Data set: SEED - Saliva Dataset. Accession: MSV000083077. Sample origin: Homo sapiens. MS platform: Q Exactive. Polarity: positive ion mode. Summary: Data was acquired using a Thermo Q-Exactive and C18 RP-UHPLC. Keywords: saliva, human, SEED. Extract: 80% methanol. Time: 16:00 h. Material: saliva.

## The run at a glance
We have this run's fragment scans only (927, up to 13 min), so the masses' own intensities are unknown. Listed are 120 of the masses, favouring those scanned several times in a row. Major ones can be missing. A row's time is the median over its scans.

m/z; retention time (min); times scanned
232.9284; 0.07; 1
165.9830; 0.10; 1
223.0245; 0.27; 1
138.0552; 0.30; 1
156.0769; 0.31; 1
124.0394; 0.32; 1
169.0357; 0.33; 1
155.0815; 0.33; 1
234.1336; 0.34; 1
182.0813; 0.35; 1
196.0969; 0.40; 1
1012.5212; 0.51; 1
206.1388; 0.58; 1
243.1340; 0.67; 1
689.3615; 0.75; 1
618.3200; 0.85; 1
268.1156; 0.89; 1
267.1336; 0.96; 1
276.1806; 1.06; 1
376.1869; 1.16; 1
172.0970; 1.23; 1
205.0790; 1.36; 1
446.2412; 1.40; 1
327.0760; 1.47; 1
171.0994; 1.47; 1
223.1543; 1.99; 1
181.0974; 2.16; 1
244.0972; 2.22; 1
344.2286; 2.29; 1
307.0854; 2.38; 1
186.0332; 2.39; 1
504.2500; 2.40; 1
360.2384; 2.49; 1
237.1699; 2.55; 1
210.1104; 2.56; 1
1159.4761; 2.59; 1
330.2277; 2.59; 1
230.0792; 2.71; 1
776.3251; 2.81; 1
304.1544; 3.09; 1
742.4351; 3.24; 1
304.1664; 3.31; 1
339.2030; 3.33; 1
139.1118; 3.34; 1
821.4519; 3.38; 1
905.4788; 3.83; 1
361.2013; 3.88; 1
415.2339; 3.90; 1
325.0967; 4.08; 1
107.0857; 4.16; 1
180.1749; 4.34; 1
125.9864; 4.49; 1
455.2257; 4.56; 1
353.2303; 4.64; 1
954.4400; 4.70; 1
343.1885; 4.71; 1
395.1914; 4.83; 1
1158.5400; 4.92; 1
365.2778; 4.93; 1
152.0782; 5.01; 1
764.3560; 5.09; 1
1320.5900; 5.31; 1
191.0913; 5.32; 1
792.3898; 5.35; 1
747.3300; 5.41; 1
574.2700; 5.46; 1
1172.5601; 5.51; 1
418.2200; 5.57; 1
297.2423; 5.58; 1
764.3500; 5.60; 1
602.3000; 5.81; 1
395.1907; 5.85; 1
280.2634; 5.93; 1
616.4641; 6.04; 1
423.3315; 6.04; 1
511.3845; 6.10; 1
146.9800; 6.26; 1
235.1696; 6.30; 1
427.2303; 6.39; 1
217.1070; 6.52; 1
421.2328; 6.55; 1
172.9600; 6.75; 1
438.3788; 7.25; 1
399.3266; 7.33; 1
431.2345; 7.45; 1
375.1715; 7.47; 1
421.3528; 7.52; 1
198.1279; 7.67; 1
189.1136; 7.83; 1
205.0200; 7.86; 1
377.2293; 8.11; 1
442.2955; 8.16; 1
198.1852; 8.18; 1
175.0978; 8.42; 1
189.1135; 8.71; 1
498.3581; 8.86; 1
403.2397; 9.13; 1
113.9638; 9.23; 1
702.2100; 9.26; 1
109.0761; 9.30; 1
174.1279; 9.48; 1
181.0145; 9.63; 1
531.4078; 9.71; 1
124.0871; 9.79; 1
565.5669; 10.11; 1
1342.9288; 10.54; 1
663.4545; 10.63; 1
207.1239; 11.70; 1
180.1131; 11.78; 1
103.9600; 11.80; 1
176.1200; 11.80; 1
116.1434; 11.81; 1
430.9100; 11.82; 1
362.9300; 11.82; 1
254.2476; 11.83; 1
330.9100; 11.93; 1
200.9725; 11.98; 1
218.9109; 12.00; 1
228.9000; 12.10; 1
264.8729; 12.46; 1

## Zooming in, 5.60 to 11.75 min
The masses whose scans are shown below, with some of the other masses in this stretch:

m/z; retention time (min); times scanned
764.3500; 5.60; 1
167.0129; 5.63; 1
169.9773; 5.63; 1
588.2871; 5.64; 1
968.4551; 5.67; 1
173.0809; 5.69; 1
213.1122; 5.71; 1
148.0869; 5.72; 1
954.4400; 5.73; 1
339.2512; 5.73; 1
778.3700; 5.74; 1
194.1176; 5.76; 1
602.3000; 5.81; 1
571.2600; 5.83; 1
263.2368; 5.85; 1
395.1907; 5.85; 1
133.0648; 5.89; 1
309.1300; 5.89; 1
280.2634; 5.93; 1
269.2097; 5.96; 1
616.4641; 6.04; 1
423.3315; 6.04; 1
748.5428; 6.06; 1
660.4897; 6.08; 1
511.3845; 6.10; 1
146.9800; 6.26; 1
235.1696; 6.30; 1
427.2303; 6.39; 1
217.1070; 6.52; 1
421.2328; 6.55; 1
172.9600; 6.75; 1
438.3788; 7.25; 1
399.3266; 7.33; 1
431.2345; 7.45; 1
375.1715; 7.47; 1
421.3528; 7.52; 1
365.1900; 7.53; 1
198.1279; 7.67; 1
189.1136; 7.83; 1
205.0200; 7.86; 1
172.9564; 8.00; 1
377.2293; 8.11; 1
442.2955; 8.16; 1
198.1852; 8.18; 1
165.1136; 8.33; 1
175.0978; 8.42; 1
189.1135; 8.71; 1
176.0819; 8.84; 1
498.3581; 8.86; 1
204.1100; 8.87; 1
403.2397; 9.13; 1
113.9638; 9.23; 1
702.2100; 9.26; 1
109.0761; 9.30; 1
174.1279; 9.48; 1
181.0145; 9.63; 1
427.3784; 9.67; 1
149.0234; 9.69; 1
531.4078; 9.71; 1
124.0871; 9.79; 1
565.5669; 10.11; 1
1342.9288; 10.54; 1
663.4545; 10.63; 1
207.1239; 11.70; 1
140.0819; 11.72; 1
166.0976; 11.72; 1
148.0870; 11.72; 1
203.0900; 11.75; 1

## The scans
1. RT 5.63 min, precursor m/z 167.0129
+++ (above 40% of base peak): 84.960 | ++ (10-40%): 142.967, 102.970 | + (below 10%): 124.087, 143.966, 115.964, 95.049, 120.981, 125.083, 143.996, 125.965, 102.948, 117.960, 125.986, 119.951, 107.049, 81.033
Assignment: Reads as inorganic or metal-containing ion.

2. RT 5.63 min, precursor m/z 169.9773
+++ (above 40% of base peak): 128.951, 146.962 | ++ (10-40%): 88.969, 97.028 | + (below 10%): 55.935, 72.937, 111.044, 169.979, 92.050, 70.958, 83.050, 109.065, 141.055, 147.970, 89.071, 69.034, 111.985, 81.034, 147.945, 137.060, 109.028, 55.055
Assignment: Reads as iron adduct ion (FeC4H6N2O2+).

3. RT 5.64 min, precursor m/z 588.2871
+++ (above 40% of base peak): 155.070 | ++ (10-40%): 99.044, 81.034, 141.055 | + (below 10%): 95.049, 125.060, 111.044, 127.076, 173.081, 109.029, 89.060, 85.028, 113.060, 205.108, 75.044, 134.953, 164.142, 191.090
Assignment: Best ion formula, uncertain: C24H46NO15+.
Peak assignments:
- 81.034 C5H5O+
- 85.028 C4H5O2+
- 89.060 C4H9O2+
- 95.049 C6H7O+
- 99.044 C5H7O2+
- 109.029 C6H5O2+
- 111.044 C6H7O2+
- 113.060 C6H9O2+
- 125.060 C7H9O2+
- 127.076 C7H11O2+
- 141.055 C7H9O3+
- 155.070 C8H11O3+
- 173.081 C8H13O4+

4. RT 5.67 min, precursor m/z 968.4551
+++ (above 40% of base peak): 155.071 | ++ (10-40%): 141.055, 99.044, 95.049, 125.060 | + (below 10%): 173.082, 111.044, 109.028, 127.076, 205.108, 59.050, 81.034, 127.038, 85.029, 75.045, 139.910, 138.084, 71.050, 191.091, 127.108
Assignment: By mass alone: 155.071 C8H11O3+, 141.055 C7H9O3+, 125.060 C7H9O2+, 111.044 C6H7O2+, 99.044 C5H7O2+, 95.049 C6H7O+.

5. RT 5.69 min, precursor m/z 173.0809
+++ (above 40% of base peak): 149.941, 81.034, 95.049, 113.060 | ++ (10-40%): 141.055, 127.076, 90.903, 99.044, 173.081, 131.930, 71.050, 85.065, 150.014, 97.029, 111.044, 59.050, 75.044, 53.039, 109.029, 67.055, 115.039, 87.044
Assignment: Best ion formula, uncertain: C8H13O4+.
Peak assignments:
- 53.039 C4H5+ loss of C4H8O4
- 59.050 C3H7O+ loss of C5H6O3
- 67.055 C5H7+ loss of C3H6O4
- 71.050 C4H7O+ loss of C4H6O3
- 75.044 C3H7O2+ loss of C5H6O2
- 81.034 C5H5O+ loss of C3H8O3
- 85.065 C5H9O+ loss of C3H4O3
- 87.044 C4H7O2+ loss of C4H6O2
- 95.049 C6H7O+ loss of C2H6O3
- 97.029 C5H5O2+ loss of C3H8O2
- 99.044 C5H7O2+ loss of C3H6O2
- 109.029 C6H5O2+
- 111.044 C6H7O2+ loss of C2H6O2
- 113.060 C6H9O2+ loss of C2H4O2
- 115.039 C5H7O3+ loss of C3H6O
- 127.076 C7H11O2+ loss of CH2O2
- 141.055 C7H9O3+ loss of CH4O
- 173.081 C8H13O4+ (precursor)

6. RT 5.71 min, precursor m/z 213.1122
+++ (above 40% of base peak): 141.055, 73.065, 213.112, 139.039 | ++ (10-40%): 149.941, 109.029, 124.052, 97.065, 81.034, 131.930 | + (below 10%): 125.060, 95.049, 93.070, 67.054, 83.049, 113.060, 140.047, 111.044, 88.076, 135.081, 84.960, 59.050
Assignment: Likely formula C11H16O4 ([M+H]+, ion C11H17O4+).
Peak assignments:
- 73.065 C4H9O+ loss of C7H8O3
- 81.034 C5H5O+ loss of C6H12O3
- 93.070 C7H9+ loss of C4H8O4
- 95.049 C6H7O+ loss of C5H10O3
- 97.065 C6H9O+ loss of C5H8O3
- 109.029 C6H5O2+ loss of C5H12O2
- 124.052 C7H8O2+•
- 125.060 C7H9O2+ loss of C4H8O2
- 139.039 C7H7O3+ loss of C4H10O
- 141.055 C7H9O3+ loss of C4H8O
- 213.112 C11H17O4+ (precursor)

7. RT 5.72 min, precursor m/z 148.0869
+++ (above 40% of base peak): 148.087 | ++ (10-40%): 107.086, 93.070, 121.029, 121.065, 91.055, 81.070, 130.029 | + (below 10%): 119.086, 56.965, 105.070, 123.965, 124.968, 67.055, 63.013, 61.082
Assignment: Best ion formula, uncertain: C8H10N3+. This spectrum alone may not be enough to confirm it.

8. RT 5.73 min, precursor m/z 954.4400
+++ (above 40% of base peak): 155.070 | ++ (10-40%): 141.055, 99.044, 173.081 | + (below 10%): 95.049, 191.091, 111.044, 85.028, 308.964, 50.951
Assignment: By mass alone: 155.070 C8H11O3+, 141.055 C7H9O3+, 99.044 C5H7O2+, 95.049 C6H7O+.

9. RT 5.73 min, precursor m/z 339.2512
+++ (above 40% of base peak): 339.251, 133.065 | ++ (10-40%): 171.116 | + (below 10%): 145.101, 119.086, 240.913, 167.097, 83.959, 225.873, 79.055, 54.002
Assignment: Ion formula C18H36NaO4+; adduct and structure open. A better scan would help confirm this.

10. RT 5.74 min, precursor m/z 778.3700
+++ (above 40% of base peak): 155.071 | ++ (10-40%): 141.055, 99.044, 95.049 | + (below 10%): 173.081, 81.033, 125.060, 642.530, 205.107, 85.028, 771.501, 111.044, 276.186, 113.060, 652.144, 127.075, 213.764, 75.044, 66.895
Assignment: Best ion formula, uncertain: C32H60NO20+.
Peak assignments:
- 81.033 C5H5O+
- 85.028 C4H5O2+
- 95.049 C6H7O+
- 99.044 C5H7O2+
- 111.044 C6H7O2+
- 113.060 C6H9O2+
- 125.060 C7H9O2+
- 127.075 C7H11O2+
- 141.055 C7H9O3+
- 155.071 C8H11O3+
- 173.081 C8H13O4+
- 205.107 C9H17O5+

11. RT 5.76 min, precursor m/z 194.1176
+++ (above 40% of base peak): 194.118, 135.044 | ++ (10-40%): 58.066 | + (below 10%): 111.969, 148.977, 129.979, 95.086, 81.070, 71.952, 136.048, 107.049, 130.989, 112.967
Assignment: [M]+ of C11H16NO2; best candidate, uncertain: (4-carboxyphenyl)methyl-trimethylazanium, C[N+](C)(C)Cc1ccc(C(=O)O)cc1.
Possible structures for C11H16NO2 [M]+ (probability):
- (4-carboxyphenyl)methyl-trimethylazanium, C[N+](C)(C)Cc1ccc(C(=O)O)cc1, p=0.57
- (3-carboxyphenyl)methyl-trimethylazanium, C[N+](C)(C)Cc1cccc(C(=O)O)c1, p=0.06
- other, p=0.37
Peak assignments:
- 58.066 C3H8N+ loss of C8H8O2
- 135.044 C8H7O2+ loss of C3H9N
- 194.118 C11H16NO2+ (precursor)

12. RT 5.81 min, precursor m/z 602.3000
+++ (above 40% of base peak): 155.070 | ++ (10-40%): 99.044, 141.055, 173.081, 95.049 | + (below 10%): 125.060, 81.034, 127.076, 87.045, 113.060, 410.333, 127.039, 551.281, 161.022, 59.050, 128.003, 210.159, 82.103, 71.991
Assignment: Likely formula C25H44O15 ([M+NH4]+, ion C25H48NO15+).
Peak assignments:
- 59.050 C3H7O+
- 81.034 C5H5O+
- 87.045 C4H7O2+
- 95.049 C6H7O+
- 99.044 C5H7O2+
- 113.060 C6H9O2+
- 125.060 C7H9O2+
- 127.039 C6H7O3+
- 127.076 C7H11O2+
- 141.055 C7H9O3+
- 155.070 C8H11O3+
- 173.081 C8H13O4+

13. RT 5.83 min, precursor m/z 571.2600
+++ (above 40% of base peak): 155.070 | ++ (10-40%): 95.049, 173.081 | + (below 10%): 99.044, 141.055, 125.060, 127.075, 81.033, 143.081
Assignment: Best ion formula, uncertain: C24H43O15+.
Peak assignments:
- 81.033 C5H5O+
- 95.049 C6H7O+
- 99.044 C5H7O2+
- 125.060 C7H9O2+
- 127.075 C7H11O2+
- 141.055 C7H9O3+
- 155.070 C8H11O3+
- 173.081 C8H13O4+

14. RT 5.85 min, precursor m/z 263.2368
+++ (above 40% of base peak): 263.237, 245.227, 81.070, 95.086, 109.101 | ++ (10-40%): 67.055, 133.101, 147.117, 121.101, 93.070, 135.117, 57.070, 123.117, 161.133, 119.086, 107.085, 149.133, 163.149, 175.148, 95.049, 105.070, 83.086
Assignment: Ion formula C18H31O+; adduct and structure open. Likely class: Fatty Acyls.
Peak assignments:
- 57.070 C4H9+
- 67.055 C5H7+ loss of C13H24O
- 81.070 C6H9+ loss of C12H22O
- 83.086 C6H11+ loss of C12H20O
- 93.070 C7H9+ loss of C11H22O
- 95.049 C6H7O+ loss of C12H24
- 95.086 C7H11+ loss of C11H20O
- 105.070 C8H9+ loss of C10H22O
- 107.085 C8H11+ loss of C10H20O
- 109.101 C8H13+ loss of C10H18O
- 119.086 C9H11+ loss of C9H20O
- 121.101 C9H13+ loss of C9H18O
- 123.117 C9H15+ loss of C9H16O
- 133.101 C10H13+ loss of C8H18O
- 135.117 C10H15+ loss of C8H16O
- 147.117 C11H15+ loss of C7H16O
- 149.133 C11H17+ loss of C7H14O
- 161.133 C12H17+ loss of C6H14O
- 163.149 C12H19+ loss of C6H12O
- 175.148 C13H19+ loss of C5H12O
- 245.227 C18H29+ loss of H2O
- 263.237 C18H31O+ (precursor)

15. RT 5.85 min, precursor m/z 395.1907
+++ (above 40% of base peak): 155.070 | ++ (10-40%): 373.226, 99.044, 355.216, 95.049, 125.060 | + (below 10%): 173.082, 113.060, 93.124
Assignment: Likely formula C17H30O10 ([M+H]+, ion C17H31O10+). A better scan would help confirm this.
Peak assignments:
- 95.049 C6H7O+
- 99.044 C5H7O2+
- 113.060 C6H9O2+
- 125.060 C7H9O2+
- 155.070 C8H11O3+
- 173.082 C8H13O4+

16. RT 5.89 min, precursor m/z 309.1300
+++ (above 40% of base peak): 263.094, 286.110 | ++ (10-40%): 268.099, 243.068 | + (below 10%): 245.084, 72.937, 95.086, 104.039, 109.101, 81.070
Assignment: By mass alone: 109.101 C8H13+, 95.086 C7H11+, 81.070 C6H9+.

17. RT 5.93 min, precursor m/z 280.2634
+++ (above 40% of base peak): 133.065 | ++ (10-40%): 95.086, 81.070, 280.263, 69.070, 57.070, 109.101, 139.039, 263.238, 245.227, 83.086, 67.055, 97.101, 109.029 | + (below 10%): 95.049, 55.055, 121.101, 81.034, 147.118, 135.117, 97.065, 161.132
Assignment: Ion formula C18H34NO+; adduct and structure open.
Peak assignments:
- 55.055 C4H7+
- 57.070 C4H9+
- 67.055 C5H7+
- 69.070 C5H9+
- 81.034 C5H5O+ loss of C13H29N
- 81.070 C6H9+ loss of C12H25NO
- 83.086 C6H11+ loss of C12H23NO
- 95.049 C6H7O+ loss of C12H27N
- 95.086 C7H11+ loss of C11H23NO
- 97.065 C6H9O+ loss of C12H25N
- 97.101 C7H13+ loss of C11H21NO
- 109.101 C8H13+ loss of C10H21NO
- 121.101 C9H13+ loss of C9H21NO
- 135.117 C10H15+ loss of C8H19NO
- 147.118 C11H15+
- 245.227 C18H29+ loss of H2O + NH3
- 263.238 C18H31O+ loss of NH3
- 280.263 C18H34NO+ (precursor)

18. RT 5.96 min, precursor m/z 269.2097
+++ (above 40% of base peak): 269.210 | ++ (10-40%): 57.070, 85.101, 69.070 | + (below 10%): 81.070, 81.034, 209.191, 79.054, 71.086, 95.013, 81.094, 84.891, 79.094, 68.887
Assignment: By mass alone: 85.101 C6H13+, 81.070 C6H9+, 81.034 C5H5O+, 79.054 C6H7+, 71.086 C5H11+, 69.070 C5H9+, 57.070 C4H9+.

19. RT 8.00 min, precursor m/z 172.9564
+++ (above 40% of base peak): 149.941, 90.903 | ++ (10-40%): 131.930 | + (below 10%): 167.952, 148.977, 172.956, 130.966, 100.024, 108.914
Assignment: Reads as inorganic or metal-containing ion.

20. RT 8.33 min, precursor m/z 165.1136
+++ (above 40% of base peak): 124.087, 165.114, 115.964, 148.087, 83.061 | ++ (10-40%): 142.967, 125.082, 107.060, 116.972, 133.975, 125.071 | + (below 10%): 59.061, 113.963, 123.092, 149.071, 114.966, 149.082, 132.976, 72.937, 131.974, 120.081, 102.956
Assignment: Best ion formula, uncertain: C8H13N4+.
Peak assignments:
- 59.061 C2H7N2+ loss of C6H6N2
- 83.061 C4H7N2+ loss of C4H6N2
- 107.060 C6H7N2+ loss of C2H6N2
- 123.092 C7H11N2+ loss of CH2N2
- 124.087 C6H10N3+ loss of C2H3N
- 125.082 C5H9N4+ loss of C3H4
- 148.087 C8H10N3+ loss of NH3
- 149.082 C7H9N4+ loss of CH4
- 165.114 C8H13N4+ (precursor)

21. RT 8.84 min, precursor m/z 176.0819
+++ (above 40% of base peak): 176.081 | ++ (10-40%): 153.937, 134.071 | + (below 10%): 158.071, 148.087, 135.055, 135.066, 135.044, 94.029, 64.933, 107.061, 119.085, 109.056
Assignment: Ion formula C9H10N3O+; adduct and structure open.
Peak assignments:
- 94.029 C5H4NO+ loss of C4H6N2
- 107.061 C6H7N2+ loss of C3H3NO
- 134.071 C7H8N3+ loss of C2H2O
- 135.044 C6H5N3O+•
- 135.055 C7H7N2O+ loss of C2H3N
- 148.087 C8H10N3+ loss of CO
- 158.071 C9H8N3+ loss of H2O
- 176.081 C9H10N3O+ (precursor)

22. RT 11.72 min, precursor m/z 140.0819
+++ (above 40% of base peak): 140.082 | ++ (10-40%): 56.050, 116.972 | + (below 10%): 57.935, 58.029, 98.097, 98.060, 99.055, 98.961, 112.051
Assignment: Likely formula C6H9N3O ([M+H]+, ion C6H10N3O+).
Possible structures for C6H9N3O [M+H]+ (probability):
- 2-methoxy-4,6-dimethyl-1,3,5-triazine, COc1nc(C)nc(C)n1, p=0.34
- 4,5,6-trimethyl-1,3,5-triazin-2-one, Cc1nc(=O)nc(C)n1C, p=0.04
- other, p=0.62
Peak assignments:
- 56.050 C3H6N+ loss of C3H4N2O
- 58.029 C2H4NO+ loss of C4H6N2
- 98.060 C5H8NO+ loss of CH2N2
- 99.055 C4H7N2O+ loss of C2H3N
- 112.051 C4H6N3O+ loss of C2H4
- 140.082 C6H10N3O+ (precursor)

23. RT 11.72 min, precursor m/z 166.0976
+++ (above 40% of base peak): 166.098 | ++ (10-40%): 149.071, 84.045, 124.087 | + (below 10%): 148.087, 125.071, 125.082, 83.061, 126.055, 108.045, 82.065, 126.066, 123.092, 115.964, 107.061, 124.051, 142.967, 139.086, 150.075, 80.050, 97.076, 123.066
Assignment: Ion formula C8H12N3O+; adduct and structure open.
Peak assignments:
- 82.065 C5H8N+ loss of C3H4N2O
- 83.061 C4H7N2+ loss of C4H5NO
- 84.045 C4H6NO+ loss of C4H6N2
- 107.061 C6H7N2+ loss of C2H5NO
- 108.045 C6H6NO+ loss of C2H6N2
- 123.092 C7H11N2+ loss of HNCO
- 124.051 C5H6N3O+ loss of C3H6
- 124.087 C6H10N3+ loss of C2H2O
- 125.071 C6H9N2O+ loss of C2H3N
- 126.066 C5H8N3O+ loss of C3H4
- 139.086 C7H11N2O+ loss of HCN
- 148.087 C8H10N3+ loss of H2O
- 149.071 C8H9N2O+ loss of NH3
- 166.098 C8H12N3O+ (precursor)

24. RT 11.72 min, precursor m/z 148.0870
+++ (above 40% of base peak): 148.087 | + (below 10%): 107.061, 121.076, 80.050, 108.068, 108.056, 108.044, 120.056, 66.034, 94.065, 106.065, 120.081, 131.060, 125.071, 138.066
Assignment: Ion formula C8H10N3+; adduct and structure open.
Peak assignments:
- 66.034 C4H4N+ loss of C4H6N2
- 80.050 C5H6N+ loss of C3H4N2
- 94.065 C6H8N+ loss of C2H2N2
- 106.065 C7H8N+ loss of CH2N2
- 107.061 C6H7N2+ loss of C2H3N
- 108.056 C5H6N3+ loss of C3H4
- 108.068 C6H8N2+•
- 120.056 C6H6N3+ loss of C2H4
- 121.076 C7H9N2+ loss of HCN
- 131.060 C8H7N2+ loss of NH3
- 148.087 C8H10N3+ (precursor)

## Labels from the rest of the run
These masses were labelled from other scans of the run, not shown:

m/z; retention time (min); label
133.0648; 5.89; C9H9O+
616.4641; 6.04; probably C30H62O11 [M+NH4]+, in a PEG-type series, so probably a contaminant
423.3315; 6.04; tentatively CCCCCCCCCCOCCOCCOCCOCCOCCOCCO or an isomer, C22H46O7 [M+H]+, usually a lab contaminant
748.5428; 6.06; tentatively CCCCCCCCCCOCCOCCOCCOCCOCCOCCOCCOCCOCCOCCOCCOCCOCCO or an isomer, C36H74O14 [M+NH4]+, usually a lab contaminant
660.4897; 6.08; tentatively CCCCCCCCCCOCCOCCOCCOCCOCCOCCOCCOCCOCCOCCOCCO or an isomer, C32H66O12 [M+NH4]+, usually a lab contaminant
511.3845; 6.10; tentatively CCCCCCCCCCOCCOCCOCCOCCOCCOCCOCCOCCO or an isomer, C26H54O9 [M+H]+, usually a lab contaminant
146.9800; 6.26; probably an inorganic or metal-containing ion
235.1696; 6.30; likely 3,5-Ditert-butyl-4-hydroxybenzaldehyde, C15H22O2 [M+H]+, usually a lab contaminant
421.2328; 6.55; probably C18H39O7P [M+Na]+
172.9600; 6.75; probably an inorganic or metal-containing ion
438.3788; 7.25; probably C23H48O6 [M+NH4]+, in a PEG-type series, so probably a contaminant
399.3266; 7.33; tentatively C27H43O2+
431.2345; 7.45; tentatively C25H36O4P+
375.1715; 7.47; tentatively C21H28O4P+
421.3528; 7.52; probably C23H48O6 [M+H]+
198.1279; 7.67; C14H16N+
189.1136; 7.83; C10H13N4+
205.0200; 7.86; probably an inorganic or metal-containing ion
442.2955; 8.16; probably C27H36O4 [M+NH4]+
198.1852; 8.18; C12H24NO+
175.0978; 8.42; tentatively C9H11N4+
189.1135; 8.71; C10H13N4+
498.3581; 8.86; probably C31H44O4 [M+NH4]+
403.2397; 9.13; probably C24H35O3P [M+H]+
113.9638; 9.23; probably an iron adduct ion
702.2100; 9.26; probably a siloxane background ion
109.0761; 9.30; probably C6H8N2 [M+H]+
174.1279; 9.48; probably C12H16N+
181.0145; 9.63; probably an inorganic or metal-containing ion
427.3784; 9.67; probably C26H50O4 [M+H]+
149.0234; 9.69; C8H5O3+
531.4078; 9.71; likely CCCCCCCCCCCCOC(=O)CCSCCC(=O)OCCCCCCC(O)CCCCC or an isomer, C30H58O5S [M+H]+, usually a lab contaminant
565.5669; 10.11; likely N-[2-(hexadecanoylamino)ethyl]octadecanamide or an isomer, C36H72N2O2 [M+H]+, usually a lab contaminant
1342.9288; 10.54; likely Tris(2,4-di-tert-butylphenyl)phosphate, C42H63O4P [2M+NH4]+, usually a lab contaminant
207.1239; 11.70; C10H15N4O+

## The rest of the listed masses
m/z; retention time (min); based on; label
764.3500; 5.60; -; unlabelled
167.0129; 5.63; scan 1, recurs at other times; probably an inorganic or metal-containing ion (perhaps background, or a peak's tail)
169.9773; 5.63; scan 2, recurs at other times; probably an iron adduct ion (perhaps background, or a peak's tail)
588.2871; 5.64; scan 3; tentatively C24H46NO15+
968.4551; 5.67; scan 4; unlabelled
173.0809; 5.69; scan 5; tentatively C8H13O4+
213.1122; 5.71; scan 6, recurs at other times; probably C11H16O4 [M+H]+ (perhaps background, or a peak's tail)
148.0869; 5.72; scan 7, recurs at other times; tentatively C8H10N3+ (perhaps background, or a peak's tail)
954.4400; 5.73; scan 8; unlabelled
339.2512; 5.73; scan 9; probably C18H36NaO4+
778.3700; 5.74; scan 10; tentatively C32H60NO20+
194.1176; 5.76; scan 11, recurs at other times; tentatively (4-carboxyphenyl)methyl-trimethylazanium, C11H16NO2 [M]+, usually a lab contaminant (perhaps background, or a peak's tail)
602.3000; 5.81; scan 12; probably C25H44O15 [M+NH4]+
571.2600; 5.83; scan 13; tentatively C24H43O15+
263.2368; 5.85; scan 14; C18H31O+
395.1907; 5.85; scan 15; probably C17H30O10 [M+H]+
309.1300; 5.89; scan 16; unlabelled
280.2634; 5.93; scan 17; C18H34NO+
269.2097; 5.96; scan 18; unlabelled
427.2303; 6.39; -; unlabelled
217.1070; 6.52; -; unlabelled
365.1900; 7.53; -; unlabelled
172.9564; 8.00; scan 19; probably an inorganic or metal-containing ion
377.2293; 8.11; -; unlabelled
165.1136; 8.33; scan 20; tentatively C8H13N4+
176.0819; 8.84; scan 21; C9H10N3O+
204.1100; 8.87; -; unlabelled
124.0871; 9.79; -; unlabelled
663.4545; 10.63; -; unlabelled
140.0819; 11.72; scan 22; probably C6H9N3O [M+H]+
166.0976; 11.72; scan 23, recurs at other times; C8H12N3O+ (perhaps background, or a peak's tail)
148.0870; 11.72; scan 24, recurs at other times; C8H10N3+ (perhaps background, or a peak's tail)
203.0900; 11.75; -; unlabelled